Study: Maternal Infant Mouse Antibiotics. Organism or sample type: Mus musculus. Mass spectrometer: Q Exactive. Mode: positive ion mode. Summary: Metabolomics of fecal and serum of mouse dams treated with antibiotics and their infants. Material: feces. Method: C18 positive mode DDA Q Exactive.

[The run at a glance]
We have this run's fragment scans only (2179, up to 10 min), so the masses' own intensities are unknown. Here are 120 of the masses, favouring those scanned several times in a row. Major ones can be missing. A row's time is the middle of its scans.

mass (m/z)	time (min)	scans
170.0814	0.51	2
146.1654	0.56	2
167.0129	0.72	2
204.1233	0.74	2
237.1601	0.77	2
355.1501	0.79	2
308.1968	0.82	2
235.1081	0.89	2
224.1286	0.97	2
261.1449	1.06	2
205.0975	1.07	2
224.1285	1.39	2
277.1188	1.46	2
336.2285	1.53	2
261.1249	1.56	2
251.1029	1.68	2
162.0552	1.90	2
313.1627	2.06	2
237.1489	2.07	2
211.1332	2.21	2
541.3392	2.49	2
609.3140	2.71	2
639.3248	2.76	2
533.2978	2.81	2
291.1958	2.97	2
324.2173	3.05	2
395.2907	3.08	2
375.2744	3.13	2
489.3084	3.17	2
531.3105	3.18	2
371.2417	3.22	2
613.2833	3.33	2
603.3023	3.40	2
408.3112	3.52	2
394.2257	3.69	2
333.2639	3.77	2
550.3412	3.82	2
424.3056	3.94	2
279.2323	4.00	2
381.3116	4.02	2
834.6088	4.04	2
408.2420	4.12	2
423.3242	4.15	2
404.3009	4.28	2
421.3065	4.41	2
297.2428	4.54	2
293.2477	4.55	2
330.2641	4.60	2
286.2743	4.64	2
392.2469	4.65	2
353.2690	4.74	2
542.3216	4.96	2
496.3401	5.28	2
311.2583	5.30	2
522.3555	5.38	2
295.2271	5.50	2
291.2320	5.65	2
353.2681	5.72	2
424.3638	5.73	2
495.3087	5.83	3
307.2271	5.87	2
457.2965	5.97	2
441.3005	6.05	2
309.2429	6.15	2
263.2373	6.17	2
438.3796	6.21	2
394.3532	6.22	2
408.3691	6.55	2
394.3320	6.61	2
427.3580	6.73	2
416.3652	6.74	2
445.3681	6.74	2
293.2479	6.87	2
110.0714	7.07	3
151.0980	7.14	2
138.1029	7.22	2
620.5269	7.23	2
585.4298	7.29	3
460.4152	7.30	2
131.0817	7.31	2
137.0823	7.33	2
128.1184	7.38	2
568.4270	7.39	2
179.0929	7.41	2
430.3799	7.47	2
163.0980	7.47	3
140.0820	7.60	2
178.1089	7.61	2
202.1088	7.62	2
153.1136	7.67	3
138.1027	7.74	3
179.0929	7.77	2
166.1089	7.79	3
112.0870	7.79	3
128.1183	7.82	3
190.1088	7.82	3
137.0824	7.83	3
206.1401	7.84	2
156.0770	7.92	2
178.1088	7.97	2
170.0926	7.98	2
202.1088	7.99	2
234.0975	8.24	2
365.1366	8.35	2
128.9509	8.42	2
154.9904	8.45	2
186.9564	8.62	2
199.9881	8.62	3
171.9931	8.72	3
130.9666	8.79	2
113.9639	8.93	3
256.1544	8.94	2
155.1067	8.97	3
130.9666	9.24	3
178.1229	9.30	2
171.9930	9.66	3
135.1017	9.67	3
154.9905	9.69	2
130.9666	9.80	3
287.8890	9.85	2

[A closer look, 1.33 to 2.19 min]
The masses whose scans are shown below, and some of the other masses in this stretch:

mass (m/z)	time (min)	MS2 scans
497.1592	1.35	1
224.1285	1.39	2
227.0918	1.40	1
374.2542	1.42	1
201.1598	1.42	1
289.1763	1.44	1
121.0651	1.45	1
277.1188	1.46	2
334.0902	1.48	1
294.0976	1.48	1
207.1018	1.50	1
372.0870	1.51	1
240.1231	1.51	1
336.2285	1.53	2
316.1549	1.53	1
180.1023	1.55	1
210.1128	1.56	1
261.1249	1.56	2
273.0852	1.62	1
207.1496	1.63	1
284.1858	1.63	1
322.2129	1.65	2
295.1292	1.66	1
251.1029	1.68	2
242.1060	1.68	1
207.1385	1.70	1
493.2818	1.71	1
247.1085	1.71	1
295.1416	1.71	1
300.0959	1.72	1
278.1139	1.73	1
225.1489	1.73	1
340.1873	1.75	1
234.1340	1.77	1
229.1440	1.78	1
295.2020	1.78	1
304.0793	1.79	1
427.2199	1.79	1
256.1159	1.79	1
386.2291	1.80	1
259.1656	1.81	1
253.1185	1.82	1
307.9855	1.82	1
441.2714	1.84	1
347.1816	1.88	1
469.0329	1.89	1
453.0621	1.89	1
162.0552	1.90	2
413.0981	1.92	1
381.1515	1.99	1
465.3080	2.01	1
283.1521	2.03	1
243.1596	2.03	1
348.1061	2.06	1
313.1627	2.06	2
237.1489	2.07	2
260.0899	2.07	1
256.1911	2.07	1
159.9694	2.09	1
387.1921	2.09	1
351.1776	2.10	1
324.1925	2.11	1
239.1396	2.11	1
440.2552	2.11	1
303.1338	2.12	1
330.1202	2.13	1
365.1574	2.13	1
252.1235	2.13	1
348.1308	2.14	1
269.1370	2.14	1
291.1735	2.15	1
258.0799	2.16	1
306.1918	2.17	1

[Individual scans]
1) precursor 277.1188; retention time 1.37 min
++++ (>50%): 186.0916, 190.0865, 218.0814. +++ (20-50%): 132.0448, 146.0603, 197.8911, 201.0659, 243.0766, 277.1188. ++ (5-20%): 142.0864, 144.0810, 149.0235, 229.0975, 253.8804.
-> Likely formula C14H16N2O4 ([M+H]+, ion C14H17N2O4+). (p = 0.79).
Fragment ions:
132.0448: C8H6NO+
142.0864: C7H12NO2+
144.0810: C10H10N+
146.0603: C9H8NO+
149.0235: C8H5O3+
186.0916: C12H12NO+
190.0865: C11H12NO2+
201.0659: C11H9N2O2+
218.0814: C12H12NO3+
229.0975: C13H13N2O2+
243.0766: C13H11N2O3+
277.1188: precursor

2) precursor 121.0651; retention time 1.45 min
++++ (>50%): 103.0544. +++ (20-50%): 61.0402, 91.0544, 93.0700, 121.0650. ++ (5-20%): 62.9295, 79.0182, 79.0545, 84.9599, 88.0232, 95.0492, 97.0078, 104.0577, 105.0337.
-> Composition C8H9O+; not identified further. (p = 1.00).
Fragment ions:
79.0182: C5H3O+
79.0545: C6H7+
91.0544: C7H7+
93.0700: C7H9+
95.0492: C6H7O+
103.0544: C8H7+
105.0337: C7H5O+
121.0650: precursor

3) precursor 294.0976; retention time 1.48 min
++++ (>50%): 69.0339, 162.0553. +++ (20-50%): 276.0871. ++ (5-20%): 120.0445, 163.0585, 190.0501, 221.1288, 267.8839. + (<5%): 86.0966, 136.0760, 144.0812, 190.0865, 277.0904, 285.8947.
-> Likely formula C14H15NO6 ([M+H]+, ion C14H16NO6+). (p = 0.72).
Fragment ions:
69.0339: C4H5O+
120.0445: C7H6NO+
162.0553: C9H8NO2+
190.0501: C10H8NO3+
276.0871: C14H14NO5+

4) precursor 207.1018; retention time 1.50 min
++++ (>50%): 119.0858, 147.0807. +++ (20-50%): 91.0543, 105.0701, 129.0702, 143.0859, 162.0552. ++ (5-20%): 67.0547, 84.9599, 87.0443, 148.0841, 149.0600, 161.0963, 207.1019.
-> Composition C12H15O3+; not identified further. (p = 1.00).
Ranked candidates for C12H14O3 [M+H]+:
CC(=O)C=CC=CC=CC1CCC(=O)O1 (in silico) (0.06)
1,5,5a,6,7,8a,9,9a-octahydroazuleno[6,7-b]furan-2,8-dione, O=C1CC2CC3C(=O)CCC3CC=C2O1 (0.06)
none of these (0.88)
Fragment ions:
67.0547: C5H7+
87.0443: C4H7O2+
91.0543: C7H7+
105.0701: C8H9+
119.0858: C9H11+
129.0702: C10H9+
143.0859: C11H11+
147.0807: C10H11O+
149.0600: C9H9O2+
161.0963: C11H13O+
207.1019: precursor

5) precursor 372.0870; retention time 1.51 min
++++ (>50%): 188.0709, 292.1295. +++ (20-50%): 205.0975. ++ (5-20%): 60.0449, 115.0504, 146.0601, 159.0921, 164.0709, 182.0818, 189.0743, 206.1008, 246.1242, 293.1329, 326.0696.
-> Likely formula C14H17N3O7S ([M+H]+, ion C14H18N3O7S+). (p = 0.95). Likely class: Carboxylic acids and derivatives.
Ranked candidates for C14H17N3O7S [M+H]+:
NC(COS(=O)(=O)O)C(=O)NC(Cc1c[nH]c2ccccc12)C(=O)O (in silico) (0.21)
none of these (0.79)
Fragment ions:
60.0449: C2H6NO+
115.0504: C4H7N2O2+
146.0601: C9H8NO+
159.0921: C10H11N2+
164.0709: C9H10NO2+
182.0818: C9H12NO3+
188.0709: C11H10NO2+
205.0975: C11H13N2O2+
246.1242: C13H16N3O2+
292.1295: C14H18N3O4+

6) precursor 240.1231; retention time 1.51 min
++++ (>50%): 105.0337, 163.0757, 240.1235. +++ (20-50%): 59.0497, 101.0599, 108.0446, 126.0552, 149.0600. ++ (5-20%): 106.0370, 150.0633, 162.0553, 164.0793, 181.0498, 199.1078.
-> Ion formula probably C12H18NO4+. (p = 0.74).
Fragment ions:
59.0497: C3H7O+
101.0599: C5H9O2+
105.0337: C7H5O+
108.0446: C6H6NO+
126.0552: C6H8NO2+
149.0600: C9H9O2+
162.0553: C9H8NO2+
163.0757: C10H11O2+
181.0498: C9H9O4+
240.1235: precursor

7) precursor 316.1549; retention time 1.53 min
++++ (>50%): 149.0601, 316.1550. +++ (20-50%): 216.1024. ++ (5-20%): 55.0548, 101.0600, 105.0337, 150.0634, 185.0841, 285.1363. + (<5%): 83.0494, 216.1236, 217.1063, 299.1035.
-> Ion formula probably C18H22NO4+. (p = 0.66).
Fragment ions:
55.0548: C4H7+
101.0600: C5H9O2+
105.0337: C7H5O+
149.0601: C9H9O2+
216.1024: C13H14NO2+
216.1236: C10H18NO4+
285.1363: C17H19NO3+•
316.1550: precursor

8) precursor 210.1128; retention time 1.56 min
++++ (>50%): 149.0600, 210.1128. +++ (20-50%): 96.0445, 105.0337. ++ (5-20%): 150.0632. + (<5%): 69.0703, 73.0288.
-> Composition C11H16NO3+; not identified further. (p = 0.96).
Ranked candidates for C11H15NO3 [M+H]+:
N,N-bis(2-hydroxyethyl)benzamide, O=C(c1ccccc1)N(CCO)CCO (0.22)
none of these (0.78)
Fragment ions:
69.0703: C5H9+
96.0445: C5H6NO+
105.0337: C7H5O+
149.0600: C9H9O2+
210.1128: precursor

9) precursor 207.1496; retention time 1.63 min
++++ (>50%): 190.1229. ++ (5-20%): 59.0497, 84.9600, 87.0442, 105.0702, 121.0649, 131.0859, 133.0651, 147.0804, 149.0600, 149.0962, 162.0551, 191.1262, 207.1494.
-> Composition C12H19N2O+; not identified further. (p = 0.99).
Fragment ions:
59.0497: C3H7O+
105.0702: C8H9+
121.0649: C8H9O+
131.0859: C10H11+
133.0651: C9H9O+
147.0804: C10H11O+
149.0962: C10H13O+
190.1229: C12H16NO+
207.1494: precursor

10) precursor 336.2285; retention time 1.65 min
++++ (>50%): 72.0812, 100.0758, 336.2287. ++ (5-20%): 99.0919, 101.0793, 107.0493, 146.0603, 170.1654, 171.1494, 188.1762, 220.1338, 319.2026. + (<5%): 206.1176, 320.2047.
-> Likely formula C18H29N3O3 ([M+H]+, ion C18H30N3O3+). (p = 0.87).
Fragment ions:
72.0812: C4H10N+
99.0919: C5H11N2+
100.0758: C5H10NO+
107.0493: C7H7O+
146.0603: C9H8NO+
170.1654: C9H20N3+
171.1494: C9H19N2O+
188.1762: C9H22N3O+
220.1338: C13H18NO2+
319.2026: C18H27N2O3+
336.2287: precursor

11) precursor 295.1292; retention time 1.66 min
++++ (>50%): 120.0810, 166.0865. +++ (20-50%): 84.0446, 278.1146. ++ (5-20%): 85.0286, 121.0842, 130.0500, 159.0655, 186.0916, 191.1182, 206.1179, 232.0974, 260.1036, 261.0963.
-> Tentative: Glutamylphenylalanine (C14H18N2O5, [M+H]+), NC(CCC(=O)NC(Cc1ccccc1)C(=O)O)C(=O)O, or a close isomer.
Fragment ions:
84.0446: C4H6NO+
120.0810: C8H10N+
130.0500: C5H8NO3+
166.0865: C9H12NO2+
186.0916: C12H12NO+
232.0974: C13H14NO3+

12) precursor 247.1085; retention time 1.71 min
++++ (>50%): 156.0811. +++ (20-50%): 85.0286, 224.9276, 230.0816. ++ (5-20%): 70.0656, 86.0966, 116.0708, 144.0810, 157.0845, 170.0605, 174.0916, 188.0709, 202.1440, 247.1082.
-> Likely formula C13H14N2O3 ([M+H]+, ion C13H15N2O3+). (p = 0.94).
Ranked candidates for C13H14N2O3 [M+H]+:
O=C(O)C1Cc2c([nH]c3ccccc23)C(CO)N1 (0.20)
none of these (0.80)
Fragment ions:
70.0656: C4H8N+
85.0286: C4H5O2+
116.0708: C5H10NO2+
144.0810: C10H10N+
156.0811: C11H10N+
170.0605: C11H8NO+
174.0916: C11H12NO+
188.0709: C11H10NO2+
230.0816: C13H12NO3+
247.1082: precursor

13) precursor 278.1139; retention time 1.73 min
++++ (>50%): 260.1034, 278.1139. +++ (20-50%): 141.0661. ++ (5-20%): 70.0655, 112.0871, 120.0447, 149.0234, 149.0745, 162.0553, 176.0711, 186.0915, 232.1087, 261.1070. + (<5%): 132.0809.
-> Composition C13H16N3O4+; not identified further. (p = 0.94).
Fragment ions:
70.0655: C4H8N+
112.0871: C5H10N3+
120.0447: C7H6NO+
132.0809: C9H10N+
141.0661: C6H9N2O2+
149.0234: C8H5O3+
162.0553: C9H8NO2+
176.0711: C10H10NO2+
186.0915: C12H12NO+
232.1087: C12H14N3O2+
260.1034: C13H14N3O3+
278.1139: precursor

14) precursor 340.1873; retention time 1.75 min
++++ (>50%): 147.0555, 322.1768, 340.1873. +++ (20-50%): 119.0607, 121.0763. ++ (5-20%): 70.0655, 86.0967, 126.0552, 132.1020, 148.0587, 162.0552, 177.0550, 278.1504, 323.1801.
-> Likely formula C16H25N3O5 ([M+H]+, ion C16H26N3O5+). (p = 0.84). Likely class: Carboxylic acids and derivatives.
Fragment ions:
70.0655: C4H8N+
86.0967: C5H12N+
119.0607: C7H7N2+
121.0763: C7H9N2+
126.0552: C6H8NO2+
132.1020: C6H14NO2+
147.0555: C8H7N2O+
162.0552: C9H8NO2+
177.0550: C10H9O3+
278.1504: C14H20N3O3+
322.1768: C16H24N3O4+
340.1873: precursor

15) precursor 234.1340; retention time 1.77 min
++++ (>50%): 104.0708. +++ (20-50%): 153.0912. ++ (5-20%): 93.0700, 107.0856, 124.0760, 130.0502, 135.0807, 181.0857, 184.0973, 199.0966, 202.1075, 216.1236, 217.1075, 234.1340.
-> Likely formula C10H19NO5 ([M+H]+, ion C10H20NO5+). (p = 0.99). Likely class: Carboxylic acids and derivatives.
Ranked candidates for C10H19NO5 [M+H]+:
Methyl pantothenate, COC(=O)CCNC(=O)C(O)C(C)(C)CO (0.49)
none of these (0.51)
Fragment ions:
93.0700: C7H9+
104.0708: C4H10NO2+
107.0856: C8H11+
124.0760: C7H10NO+
130.0502: C5H8NO3+
135.0807: C9H11O+
153.0912: C9H13O2+
181.0857: C10H13O3+
184.0973: C9H14NO3+
199.0966: C10H15O4+
202.1075: C9H16NO4+
216.1236: C10H18NO4+
217.1075: C10H17O5+
234.1340: precursor

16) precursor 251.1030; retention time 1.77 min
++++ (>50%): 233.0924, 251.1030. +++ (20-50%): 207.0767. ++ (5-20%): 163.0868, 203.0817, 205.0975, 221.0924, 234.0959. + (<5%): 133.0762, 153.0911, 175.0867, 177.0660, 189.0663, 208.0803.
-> Composition C12H15N2O4+; not identified further. (p = 0.96).
Fragment ions:
133.0762: C8H9N2+
153.0911: C9H13O2+
163.0868: C9H11N2O+
175.0867: C10H11N2O+
177.0660: C9H9N2O2+
203.0817: C11H11N2O2+
205.0975: C11H13N2O2+
207.0767: C10H11N2O3+
221.0924: C11H13N2O3+
233.0924: C12H13N2O3+
251.1030: precursor

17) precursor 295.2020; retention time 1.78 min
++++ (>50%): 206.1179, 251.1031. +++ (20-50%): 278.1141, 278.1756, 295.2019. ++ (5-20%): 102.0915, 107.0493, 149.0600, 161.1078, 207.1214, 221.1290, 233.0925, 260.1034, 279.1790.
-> Composition C16H27N2O3+; not identified further. (p = 0.99).
Fragment ions:
102.0915: C5H12NO+
107.0493: C7H7O+
149.0600: C9H9O2+
161.1078: C10H13N2+
206.1179: C12H16NO2+
221.1290: C12H17N2O2+
278.1756: C16H24NO3+
295.2019: precursor

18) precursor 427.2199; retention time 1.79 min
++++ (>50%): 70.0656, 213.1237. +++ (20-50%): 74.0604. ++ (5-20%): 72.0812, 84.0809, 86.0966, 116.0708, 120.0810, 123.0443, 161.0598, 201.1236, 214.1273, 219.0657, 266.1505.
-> Likely formula C19H30N4O7 ([M+H]+, ion C19H31N4O7+). (p = 0.94).
Ranked candidates for C19H30N4O7 [M+H]+:
CC(=O)NC(C)C(=O)NC(C(=O)N1CCCC1C(=O)N1CCCC1C(=O)O)C(C)O (in silico) (0.20)
none of these (0.80)
Fragment ions:
70.0656: C4H8N+
72.0812: C4H10N+
74.0604: C3H8NO+
84.0809: C5H10N+
86.0966: C5H12N+
116.0708: C5H10NO2+
120.0810: C8H10N+
123.0443: C7H7O2+
161.0598: C10H9O2+
201.1236: C9H17N2O3+
213.1237: C10H17N2O3+
219.0657: C12H11O4+
266.1505: C13H20N3O3+

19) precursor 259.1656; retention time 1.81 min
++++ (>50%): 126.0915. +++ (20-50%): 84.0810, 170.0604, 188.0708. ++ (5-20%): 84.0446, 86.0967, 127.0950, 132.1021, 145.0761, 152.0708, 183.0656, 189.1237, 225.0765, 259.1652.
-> Likely formula C12H22N2O4 ([M+H]+, ion C12H23N2O4+). (p = 0.97).
Ranked candidates for C12H22N2O4 [M+H]+:
CCCC(=O)NC(CCCCNC(C)=O)C(=O)O (in silico) (0.07)
CCCC(=O)NCCCCC(NC(C)=O)C(=O)O (in silico) (0.05)
none of these (0.88)
Fragment ions:
84.0446: C4H6NO+
84.0810: C5H10N+
86.0967: C5H12N+
126.0915: C7H12NO+
132.1021: C6H14NO2+
145.0761: C9H9N2+
189.1237: C8H17N2O3+
259.1652: precursor

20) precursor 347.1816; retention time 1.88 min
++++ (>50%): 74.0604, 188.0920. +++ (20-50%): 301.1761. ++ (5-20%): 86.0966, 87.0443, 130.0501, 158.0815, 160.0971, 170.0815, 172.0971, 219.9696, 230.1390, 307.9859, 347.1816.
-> Likely formula C15H26N2O7 ([M+H]+, ion C15H27N2O7+). (p = 0.97). Likely class: Carboxylic acids and derivatives.
Fragment ions:
74.0604: C3H8NO+
86.0966: C5H12N+
87.0443: C4H7O2+
130.0501: C5H8NO3+
158.0815: C7H12NO3+
160.0971: C7H14NO3+
170.0815: C8H12NO3+
172.0971: C8H14NO3+
188.0920: C8H14NO4+
230.1390: C11H20NO4+
301.1761: C14H25N2O5+
347.1816: precursor

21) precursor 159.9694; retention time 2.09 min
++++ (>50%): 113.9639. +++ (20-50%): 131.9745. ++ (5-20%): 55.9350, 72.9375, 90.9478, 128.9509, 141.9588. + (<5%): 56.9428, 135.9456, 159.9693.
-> Likely inorganic or metal-containing ion. (p = 0.80)

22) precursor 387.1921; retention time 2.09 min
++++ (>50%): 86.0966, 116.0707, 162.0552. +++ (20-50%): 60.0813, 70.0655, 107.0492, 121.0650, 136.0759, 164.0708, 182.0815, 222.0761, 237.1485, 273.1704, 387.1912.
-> Likely formula C21H27N2O5 ([M]+, ion C21H27N2O5+). (p = 0.88).
Ranked candidates for C21H27N2O5 [M]+:
C[N+](C)(C)C(Cc1ccc(O)cc1)C(=O)NC(Cc1ccc(O)cc1)C(=O)O (in silico) (0.22)
none of these (0.78)
Fragment ions:
60.0813: C3H10N+
70.0655: C4H8N+
86.0966: C5H12N+
107.0492: C7H7O+
116.0707: C5H10NO2+
121.0650: C8H9O+
136.0759: C8H10NO+
162.0552: C9H8NO2+
164.0708: C9H10NO2+
182.0815: C9H12NO3+
222.0761: C11H12NO4+
237.1485: C14H21O3+
387.1912: precursor

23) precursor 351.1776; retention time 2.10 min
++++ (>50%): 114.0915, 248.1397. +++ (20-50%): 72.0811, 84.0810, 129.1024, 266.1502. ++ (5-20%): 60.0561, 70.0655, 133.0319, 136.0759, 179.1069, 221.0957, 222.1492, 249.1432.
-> Ranked ion formulas (unconfirmed): C15H23N6O4+ 0.20. By mass alone: 136.0759 C8H10NO+, 129.1024 C6H13N2O+, 114.0915 C6H12NO+, 84.0810 C5H10N+, 72.0811 C4H10N+, 70.0655 C4H8N+.

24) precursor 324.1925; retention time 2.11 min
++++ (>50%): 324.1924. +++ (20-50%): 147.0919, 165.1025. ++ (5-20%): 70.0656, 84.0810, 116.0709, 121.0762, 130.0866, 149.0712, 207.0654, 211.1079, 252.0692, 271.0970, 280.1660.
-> Ion formula probably C16H26N3O4+. A better scan would help confirm this. (p = 0.64).
Fragment ions:
70.0656: C4H8N+
84.0810: C5H10N+
116.0709: C5H10NO2+
121.0762: C7H9N2+
130.0866: C6H12NO2+
147.0919: C9H11N2+
149.0712: C8H9N2O+
165.1025: C9H13N2O+
207.0654: C11H11O4+
211.1079: C10H15N2O3+
280.1660: C14H22N3O3+
324.1924: precursor

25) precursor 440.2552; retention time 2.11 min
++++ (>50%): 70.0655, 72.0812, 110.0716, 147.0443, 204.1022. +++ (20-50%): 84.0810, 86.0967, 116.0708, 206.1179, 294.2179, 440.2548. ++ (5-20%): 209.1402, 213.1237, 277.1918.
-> Ion formula probably C25H34N3O4+. (p = 0.59).
Ranked candidates for C25H33N3O4 [M+H]+:
O=C(C=Cc1ccc(O)cc1)NCCCCNCCCNC(=O)CCc1ccc(O)cc1 (in silico) (0.09)
NCCCCN(CCCNC(=O)CCc1ccc(O)cc1)C(=O)C=Cc1ccc(O)cc1 (in silico) (0.03)
none of these (0.88)
Fragment ions:
70.0655: C4H8N+
72.0812: C4H10N+
84.0810: C5H10N+
86.0967: C5H12N+
110.0716: C5H8N3+
116.0708: C5H10NO2+
147.0443: C9H7O2+
204.1022: C12H14NO2+
206.1179: C12H16NO2+
213.1237: C10H17N2O3+
277.1918: C16H25N2O2+
294.2179: C16H28N3O2+
440.2548: precursor

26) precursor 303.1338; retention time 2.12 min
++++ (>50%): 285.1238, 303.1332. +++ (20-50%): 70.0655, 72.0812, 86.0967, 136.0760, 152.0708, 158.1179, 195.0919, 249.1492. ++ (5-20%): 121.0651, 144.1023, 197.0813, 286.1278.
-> [M+H]+ of C16H18N2O4; best candidate, uncertain: Aspergillspin B, OCC(O)C(O)CC(O)c1nccc2c1[nH]c1ccccc12. A better scan would help confirm this. (p = 0.54).
Ranked candidates for C16H18N2O4 [M+H]+:
Aspergillspin B, OCC(O)C(O)CC(O)c1nccc2c1[nH]c1ccccc12 (0.54)
none of these (0.46)
Fragment ions:
70.0655: C4H8N+
72.0812: C4H10N+
86.0967: C5H12N+
121.0651: C8H9O+
136.0760: C8H10NO+
144.1023: C7H14NO2+
152.0708: C8H10NO2+
195.0919: C13H11N2+
197.0813: C10H13O4+
285.1238: C16H17N2O3+
303.1332: precursor

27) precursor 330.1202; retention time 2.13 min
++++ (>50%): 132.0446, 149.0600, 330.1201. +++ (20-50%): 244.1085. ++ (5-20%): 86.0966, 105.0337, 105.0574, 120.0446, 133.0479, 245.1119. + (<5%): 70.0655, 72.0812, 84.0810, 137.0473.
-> Ion formula probably C15H16N5O4+. (p = 0.70).
Fragment ions:
70.0655: C4H8N+
84.0810: C5H10N+
105.0337: C7H5O+
120.0446: C7H6NO+
132.0446: C8H6NO+
149.0600: C9H9O2+
244.1085: C13H14N3O2+
330.1201: precursor

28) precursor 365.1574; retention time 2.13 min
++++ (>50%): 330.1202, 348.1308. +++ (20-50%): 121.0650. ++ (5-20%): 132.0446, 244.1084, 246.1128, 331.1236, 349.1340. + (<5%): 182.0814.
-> Ion formula probably C15H21N6O5+. (p = 0.71).
Fragment ions:
121.0650: C8H9O+
132.0446: C8H6NO+
244.1084: C13H14N3O2+
330.1202: C15H16N5O4+
348.1308: C15H18N5O5+

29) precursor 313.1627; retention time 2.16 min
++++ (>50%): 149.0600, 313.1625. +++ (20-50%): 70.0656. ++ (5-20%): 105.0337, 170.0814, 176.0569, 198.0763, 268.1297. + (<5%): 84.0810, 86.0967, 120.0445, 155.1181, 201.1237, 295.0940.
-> By mass alone: 70.0656 C4H8N+.

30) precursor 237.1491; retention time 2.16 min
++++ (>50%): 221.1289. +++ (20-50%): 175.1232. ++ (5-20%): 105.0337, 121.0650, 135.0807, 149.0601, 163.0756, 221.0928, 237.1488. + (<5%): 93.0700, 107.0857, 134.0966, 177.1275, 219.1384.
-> Likely formula C14H20O3 ([M+H]+, ion C14H21O3+). Much of the strong signal is not assigned to this ion.

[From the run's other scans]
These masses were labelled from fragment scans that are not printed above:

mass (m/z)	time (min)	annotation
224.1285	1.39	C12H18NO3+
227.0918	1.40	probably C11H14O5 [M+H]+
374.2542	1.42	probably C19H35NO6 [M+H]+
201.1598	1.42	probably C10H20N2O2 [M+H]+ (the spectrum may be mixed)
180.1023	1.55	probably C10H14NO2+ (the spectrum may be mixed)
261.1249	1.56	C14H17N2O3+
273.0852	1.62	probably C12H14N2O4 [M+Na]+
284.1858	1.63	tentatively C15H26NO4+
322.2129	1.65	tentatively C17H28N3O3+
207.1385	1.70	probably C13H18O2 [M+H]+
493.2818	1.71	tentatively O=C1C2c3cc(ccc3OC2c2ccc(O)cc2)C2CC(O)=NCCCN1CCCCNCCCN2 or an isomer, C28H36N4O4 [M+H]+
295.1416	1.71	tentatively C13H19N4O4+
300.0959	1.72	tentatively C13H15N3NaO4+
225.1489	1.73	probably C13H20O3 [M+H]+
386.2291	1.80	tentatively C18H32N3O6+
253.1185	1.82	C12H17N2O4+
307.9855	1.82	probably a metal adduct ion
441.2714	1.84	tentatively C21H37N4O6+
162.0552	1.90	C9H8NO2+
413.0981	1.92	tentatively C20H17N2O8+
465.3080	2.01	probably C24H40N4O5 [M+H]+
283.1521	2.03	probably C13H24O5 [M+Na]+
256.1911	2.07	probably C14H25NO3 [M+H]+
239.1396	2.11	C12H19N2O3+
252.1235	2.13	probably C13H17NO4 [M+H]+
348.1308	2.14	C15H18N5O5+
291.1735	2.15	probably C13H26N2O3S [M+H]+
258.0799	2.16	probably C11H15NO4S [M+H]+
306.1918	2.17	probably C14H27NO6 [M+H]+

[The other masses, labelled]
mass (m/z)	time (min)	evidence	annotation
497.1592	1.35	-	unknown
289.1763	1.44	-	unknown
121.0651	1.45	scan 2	C8H9O+
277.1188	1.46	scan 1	probably C14H16N2O4 [M+H]+
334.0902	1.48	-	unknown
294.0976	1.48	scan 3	probably C14H15NO6 [M+H]+
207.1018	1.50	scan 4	C12H15O3+
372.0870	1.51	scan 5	probably C14H17N3O7S [M+H]+
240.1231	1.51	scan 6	tentatively C12H18NO4+
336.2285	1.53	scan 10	probably C18H29N3O3 [M+H]+
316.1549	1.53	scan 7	tentatively C18H22NO4+
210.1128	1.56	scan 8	C11H16NO3+
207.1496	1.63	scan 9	C12H19N2O+
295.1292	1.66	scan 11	tentatively Glutamylphenylalanine or an isomer, C14H18N2O5 [M+H]+
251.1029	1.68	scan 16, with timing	probably [M+H]+ of the molecule that gives 273.0852 (C12H14N2O4)
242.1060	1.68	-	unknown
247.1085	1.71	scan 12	probably C13H14N2O3 [M+H]+
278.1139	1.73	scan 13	C13H16N3O4+
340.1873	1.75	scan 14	probably C16H25N3O5 [M+H]+
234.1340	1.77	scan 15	probably C10H19NO5 [M+H]+
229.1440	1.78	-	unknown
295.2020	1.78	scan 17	C16H27N2O3+
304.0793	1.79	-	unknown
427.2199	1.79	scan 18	probably C19H30N4O7 [M+H]+
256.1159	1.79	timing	probably [M+Na]+ of the molecule that gives 234.1340 (C10H19NO5)
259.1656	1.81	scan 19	probably C12H22N2O4 [M+H]+
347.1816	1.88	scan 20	probably C15H26N2O7 [M+H]+
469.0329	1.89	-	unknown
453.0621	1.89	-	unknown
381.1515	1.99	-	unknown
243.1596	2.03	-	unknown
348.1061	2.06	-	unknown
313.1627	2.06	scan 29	unknown
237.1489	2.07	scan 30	probably C14H20O3 [M+H]+ (the spectrum may be mixed)
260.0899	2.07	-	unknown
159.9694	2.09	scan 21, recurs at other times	probably an inorganic or metal-containing ion (perhaps background, or a peak's tail)
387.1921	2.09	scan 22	probably C21H27N2O5 [M]+
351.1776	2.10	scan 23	unknown
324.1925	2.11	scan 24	tentatively C16H26N3O4+
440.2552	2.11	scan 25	tentatively C25H34N3O4+
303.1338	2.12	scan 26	tentatively Aspergillspin B, C16H18N2O4 [M+H]+
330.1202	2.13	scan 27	tentatively C15H16N5O4+
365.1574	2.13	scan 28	tentatively C15H21N6O5+
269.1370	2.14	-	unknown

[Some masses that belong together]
- At 1.62 min, 2 masses probably come from one molecule, C12H14N2O4: 273.0852 [M+Na]+ and 251.1029 [M+H]+.
- At 1.77 min, 2 masses probably come from one molecule, C10H19NO5: 234.1340 [M+H]+ and 256.1159 [M+Na]+.